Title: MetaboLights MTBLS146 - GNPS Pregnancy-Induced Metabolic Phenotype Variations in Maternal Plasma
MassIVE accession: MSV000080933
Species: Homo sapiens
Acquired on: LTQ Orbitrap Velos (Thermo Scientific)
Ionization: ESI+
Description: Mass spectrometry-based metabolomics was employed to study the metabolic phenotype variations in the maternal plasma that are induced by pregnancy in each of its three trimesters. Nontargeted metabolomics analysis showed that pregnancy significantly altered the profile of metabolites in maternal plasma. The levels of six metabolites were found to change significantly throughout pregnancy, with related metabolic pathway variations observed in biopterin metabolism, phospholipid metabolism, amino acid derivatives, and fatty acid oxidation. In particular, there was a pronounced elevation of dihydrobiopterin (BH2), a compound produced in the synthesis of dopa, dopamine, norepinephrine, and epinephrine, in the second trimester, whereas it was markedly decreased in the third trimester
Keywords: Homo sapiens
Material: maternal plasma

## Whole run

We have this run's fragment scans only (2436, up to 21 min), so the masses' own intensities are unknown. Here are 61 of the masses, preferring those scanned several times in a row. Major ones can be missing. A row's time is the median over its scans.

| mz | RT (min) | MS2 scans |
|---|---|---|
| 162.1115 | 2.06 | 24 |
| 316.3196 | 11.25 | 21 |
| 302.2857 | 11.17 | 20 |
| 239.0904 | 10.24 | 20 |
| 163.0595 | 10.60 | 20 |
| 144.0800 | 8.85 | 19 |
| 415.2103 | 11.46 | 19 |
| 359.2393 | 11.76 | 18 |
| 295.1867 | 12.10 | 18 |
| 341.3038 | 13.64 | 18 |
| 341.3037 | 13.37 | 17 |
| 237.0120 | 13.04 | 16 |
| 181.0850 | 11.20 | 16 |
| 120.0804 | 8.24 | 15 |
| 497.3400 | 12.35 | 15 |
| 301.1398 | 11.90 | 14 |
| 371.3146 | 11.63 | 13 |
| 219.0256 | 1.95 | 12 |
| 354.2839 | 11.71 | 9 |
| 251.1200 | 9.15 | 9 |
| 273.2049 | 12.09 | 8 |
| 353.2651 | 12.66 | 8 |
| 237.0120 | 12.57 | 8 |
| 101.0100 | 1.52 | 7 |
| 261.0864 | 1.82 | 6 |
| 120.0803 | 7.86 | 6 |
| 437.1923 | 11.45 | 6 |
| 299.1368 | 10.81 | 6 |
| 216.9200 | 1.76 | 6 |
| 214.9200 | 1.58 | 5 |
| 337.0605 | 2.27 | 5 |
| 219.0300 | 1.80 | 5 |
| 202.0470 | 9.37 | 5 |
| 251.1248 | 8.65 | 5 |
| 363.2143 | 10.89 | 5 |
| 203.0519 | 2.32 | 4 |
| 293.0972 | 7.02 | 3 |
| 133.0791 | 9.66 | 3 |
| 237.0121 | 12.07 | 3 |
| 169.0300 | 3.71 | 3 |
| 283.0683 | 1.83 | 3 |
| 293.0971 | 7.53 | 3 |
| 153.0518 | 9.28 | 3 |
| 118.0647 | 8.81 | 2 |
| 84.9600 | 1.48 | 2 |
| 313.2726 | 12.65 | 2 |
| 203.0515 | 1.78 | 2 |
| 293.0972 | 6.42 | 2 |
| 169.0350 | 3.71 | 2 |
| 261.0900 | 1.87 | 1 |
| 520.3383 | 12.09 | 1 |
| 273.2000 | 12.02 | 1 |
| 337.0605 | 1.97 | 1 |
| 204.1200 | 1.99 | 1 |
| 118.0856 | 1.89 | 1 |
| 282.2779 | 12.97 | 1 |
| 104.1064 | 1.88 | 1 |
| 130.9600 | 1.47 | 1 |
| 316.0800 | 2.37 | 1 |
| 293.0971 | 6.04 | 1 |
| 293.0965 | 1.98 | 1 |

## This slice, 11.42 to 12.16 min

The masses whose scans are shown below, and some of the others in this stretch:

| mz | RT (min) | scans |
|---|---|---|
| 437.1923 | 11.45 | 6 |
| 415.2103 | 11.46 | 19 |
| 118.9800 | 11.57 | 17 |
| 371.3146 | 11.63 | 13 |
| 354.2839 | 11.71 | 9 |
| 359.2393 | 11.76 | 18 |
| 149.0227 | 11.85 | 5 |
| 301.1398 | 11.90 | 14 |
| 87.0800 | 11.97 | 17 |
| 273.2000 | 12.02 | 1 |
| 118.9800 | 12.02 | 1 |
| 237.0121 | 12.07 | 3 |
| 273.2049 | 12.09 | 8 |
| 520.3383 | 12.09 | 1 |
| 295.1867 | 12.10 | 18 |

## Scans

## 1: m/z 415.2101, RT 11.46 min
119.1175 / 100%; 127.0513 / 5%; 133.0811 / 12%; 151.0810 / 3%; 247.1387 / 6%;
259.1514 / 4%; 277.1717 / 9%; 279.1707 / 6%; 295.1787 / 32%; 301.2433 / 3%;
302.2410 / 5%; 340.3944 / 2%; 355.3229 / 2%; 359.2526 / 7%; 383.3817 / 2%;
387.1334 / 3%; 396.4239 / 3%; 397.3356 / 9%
Ion formula probably C22H32NaO6+. A better scan would help confirm this. Much of the strong signal is not assigned to this ion.

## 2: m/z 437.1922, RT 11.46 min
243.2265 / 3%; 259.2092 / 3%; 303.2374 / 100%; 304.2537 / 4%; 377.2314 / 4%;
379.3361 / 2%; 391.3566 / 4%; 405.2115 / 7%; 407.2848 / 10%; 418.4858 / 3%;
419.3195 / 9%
Ion formula probably C24H30NaO6+. This ion alone may not settle the call. Much of the strong signal is not assigned to this ion.

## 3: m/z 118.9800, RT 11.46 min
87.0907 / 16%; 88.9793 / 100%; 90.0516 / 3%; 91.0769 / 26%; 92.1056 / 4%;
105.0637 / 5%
Reads as inorganic or metal-containing ion. A better scan would help confirm this. Estimated probability 0.78.

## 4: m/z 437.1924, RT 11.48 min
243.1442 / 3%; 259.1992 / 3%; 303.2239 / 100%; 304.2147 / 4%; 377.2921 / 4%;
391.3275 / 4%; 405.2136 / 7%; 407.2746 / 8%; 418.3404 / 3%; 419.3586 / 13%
Ion formula probably C24H30NaO6+. This ion alone may not settle the call. Much of the strong signal is not assigned to this ion.

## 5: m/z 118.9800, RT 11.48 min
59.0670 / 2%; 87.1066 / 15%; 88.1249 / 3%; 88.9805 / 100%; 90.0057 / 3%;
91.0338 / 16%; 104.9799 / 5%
Reads as inorganic or metal-containing ion. A better scan would help confirm this. Estimated probability 0.78.

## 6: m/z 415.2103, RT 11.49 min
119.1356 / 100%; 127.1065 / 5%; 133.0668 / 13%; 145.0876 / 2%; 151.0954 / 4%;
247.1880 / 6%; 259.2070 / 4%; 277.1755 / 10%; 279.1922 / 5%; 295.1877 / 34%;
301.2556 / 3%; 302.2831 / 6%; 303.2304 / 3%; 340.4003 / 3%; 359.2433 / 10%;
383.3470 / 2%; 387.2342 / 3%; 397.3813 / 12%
Ion formula probably C24H31O6+. A better scan would help confirm this. Much of the strong signal is not assigned to this ion.

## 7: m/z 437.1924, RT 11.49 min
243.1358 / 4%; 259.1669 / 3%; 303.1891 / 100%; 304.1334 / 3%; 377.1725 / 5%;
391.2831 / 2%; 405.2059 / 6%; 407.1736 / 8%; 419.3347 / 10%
Ion formula probably C24H30NaO6+. This ion alone may not settle the call. Much of the strong signal is not assigned to this ion.

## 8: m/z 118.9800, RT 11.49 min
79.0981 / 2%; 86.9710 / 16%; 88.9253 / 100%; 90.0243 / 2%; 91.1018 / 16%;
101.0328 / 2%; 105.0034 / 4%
Reads as inorganic or metal-containing ion. A better scan would help confirm this. Estimated probability 0.78.

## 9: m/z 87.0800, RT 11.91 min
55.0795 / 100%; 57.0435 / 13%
Ion formula probably C5H11O+. A better scan would help confirm this. Much of the strong signal is not assigned to this ion.

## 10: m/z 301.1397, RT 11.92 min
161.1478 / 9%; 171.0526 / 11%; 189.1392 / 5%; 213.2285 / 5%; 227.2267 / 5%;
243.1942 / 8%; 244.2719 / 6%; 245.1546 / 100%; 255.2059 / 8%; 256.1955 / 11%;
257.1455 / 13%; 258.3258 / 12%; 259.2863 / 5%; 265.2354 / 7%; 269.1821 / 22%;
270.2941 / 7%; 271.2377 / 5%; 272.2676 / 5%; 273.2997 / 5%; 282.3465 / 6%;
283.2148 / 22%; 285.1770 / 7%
C16H22NaO4+; most likely C16H22O4 as [M+Na]+. No structure assigned. This ion alone may not settle the call. Estimated probability 0.70.

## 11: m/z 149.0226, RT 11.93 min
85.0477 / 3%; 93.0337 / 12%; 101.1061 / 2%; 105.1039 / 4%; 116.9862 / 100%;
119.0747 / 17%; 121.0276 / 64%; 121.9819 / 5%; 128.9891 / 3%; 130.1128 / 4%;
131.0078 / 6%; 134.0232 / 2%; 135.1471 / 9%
Ion formula probably C8H5O3+. Possibly formed in the source. Much of the strong signal is not assigned to this ion.

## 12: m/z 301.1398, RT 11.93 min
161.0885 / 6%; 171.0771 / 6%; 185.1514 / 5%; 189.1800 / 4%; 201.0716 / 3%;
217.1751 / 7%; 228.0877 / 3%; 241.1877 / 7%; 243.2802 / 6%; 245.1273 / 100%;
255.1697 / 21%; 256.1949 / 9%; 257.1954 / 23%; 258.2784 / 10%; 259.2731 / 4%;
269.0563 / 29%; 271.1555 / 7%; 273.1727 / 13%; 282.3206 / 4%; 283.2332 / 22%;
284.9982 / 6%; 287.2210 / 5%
Ion formula probably C16H22NaO4+. This ion alone may not settle the call. Much of the strong signal is not assigned to this ion.

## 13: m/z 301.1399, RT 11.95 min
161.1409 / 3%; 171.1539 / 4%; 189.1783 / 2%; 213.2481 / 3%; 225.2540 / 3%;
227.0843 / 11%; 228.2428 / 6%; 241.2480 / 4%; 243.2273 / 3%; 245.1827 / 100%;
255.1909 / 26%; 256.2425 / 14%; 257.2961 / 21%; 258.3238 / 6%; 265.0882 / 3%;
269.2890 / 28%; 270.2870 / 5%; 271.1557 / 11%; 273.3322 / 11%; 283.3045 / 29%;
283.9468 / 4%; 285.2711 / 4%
Composition C16H22NaO4+; not identified further. This ion alone may not settle the call. Much of the strong signal is not assigned to this ion.

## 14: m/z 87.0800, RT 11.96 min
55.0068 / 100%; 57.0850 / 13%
Ion formula probably C5H11O+. Much of the strong signal is not assigned to this ion.

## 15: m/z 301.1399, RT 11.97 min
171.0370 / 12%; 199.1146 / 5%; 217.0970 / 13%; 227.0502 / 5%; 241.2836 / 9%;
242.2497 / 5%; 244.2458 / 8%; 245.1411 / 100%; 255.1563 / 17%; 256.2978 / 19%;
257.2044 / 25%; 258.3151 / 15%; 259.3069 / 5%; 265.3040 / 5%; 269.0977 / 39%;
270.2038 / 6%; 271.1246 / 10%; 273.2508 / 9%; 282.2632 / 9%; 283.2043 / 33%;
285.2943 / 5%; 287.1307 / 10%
Composition C16H22NaO4+; not identified further. This ion alone may not settle the call. Much of the strong signal is not assigned to this ion.

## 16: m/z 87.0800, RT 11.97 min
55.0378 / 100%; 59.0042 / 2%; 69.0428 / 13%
Ion formula probably C5H11O+. Much of the strong signal is not assigned to this ion.

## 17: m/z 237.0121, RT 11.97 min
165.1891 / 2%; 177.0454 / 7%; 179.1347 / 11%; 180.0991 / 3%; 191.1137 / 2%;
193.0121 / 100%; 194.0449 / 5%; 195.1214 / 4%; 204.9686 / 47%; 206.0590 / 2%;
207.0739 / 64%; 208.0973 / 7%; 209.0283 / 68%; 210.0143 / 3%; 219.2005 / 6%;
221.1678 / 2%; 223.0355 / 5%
Reads as inorganic or metal-containing ion. A better scan would help confirm this. Estimated probability 0.65.

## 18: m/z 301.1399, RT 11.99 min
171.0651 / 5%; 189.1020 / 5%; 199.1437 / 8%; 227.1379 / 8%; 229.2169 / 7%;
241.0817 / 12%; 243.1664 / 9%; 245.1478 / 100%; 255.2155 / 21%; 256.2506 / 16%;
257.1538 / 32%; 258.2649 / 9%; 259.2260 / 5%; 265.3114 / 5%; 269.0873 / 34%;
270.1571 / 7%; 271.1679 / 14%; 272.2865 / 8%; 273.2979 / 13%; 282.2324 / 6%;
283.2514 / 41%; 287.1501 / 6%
Composition C16H22NaO4+; not identified further. This ion alone may not settle the call. Much of the strong signal is not assigned to this ion.

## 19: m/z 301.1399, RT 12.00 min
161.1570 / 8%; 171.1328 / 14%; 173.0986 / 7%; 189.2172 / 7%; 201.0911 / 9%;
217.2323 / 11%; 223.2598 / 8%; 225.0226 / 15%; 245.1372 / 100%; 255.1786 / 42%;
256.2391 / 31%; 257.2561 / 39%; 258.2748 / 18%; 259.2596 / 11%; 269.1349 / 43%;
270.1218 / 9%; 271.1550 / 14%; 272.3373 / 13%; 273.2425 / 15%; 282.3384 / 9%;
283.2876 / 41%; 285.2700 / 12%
Composition C16H22NaO4+; not identified further. This ion alone may not settle the call. Much of the strong signal is not assigned to this ion.

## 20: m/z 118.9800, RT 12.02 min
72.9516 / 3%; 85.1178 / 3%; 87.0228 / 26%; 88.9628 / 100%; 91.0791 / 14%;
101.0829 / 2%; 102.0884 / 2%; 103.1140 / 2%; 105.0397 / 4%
Reads as inorganic or metal-containing ion. A better scan would help confirm this. Estimated probability 0.78.

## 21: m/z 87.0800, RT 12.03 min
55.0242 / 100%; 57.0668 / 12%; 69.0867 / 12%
Ion formula probably C5H11O+. A better scan would help confirm this. Much of the strong signal is not assigned to this ion.

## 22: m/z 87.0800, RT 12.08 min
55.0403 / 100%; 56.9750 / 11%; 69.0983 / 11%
Ion formula probably C5H11O+. Much of the strong signal is not assigned to this ion.

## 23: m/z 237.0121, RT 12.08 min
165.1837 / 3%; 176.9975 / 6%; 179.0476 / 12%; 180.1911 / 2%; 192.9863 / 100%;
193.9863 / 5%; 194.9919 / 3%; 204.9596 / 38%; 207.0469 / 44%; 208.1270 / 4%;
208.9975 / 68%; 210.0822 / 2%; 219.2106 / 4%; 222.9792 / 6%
Reads as inorganic or metal-containing ion. A better scan would help confirm this. Estimated probability 0.77.

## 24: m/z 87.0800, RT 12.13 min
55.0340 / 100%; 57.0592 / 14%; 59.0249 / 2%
Ion formula probably C5H11O+. Much of the strong signal is not assigned to this ion.

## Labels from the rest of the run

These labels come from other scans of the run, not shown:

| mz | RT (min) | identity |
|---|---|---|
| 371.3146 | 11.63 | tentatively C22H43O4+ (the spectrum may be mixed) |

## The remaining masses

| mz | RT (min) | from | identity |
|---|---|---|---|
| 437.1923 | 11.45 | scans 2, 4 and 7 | tentatively C24H30NaO6+ (the spectrum may be mixed) |
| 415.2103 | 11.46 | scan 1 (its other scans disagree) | tentatively C22H32NaO6+ (the spectrum may be mixed) |
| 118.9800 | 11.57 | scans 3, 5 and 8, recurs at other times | probably an inorganic or metal-containing ion (perhaps background, or a peak's tail) |
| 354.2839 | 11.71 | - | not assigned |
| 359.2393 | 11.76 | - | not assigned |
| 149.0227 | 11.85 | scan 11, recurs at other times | tentatively C8H5O3+ (the spectrum may be mixed) (perhaps background, or a peak's tail) |
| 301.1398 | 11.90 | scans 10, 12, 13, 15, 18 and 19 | probably C16H22O4 [M+Na]+ |
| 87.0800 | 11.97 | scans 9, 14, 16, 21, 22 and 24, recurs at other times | tentatively C5H11O+ (the spectrum may be mixed) (perhaps background, or a peak's tail) |
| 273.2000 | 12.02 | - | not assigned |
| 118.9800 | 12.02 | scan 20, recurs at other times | probably an inorganic or metal-containing ion (perhaps background, or a peak's tail) |
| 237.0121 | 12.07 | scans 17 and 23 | probably an inorganic or metal-containing ion |
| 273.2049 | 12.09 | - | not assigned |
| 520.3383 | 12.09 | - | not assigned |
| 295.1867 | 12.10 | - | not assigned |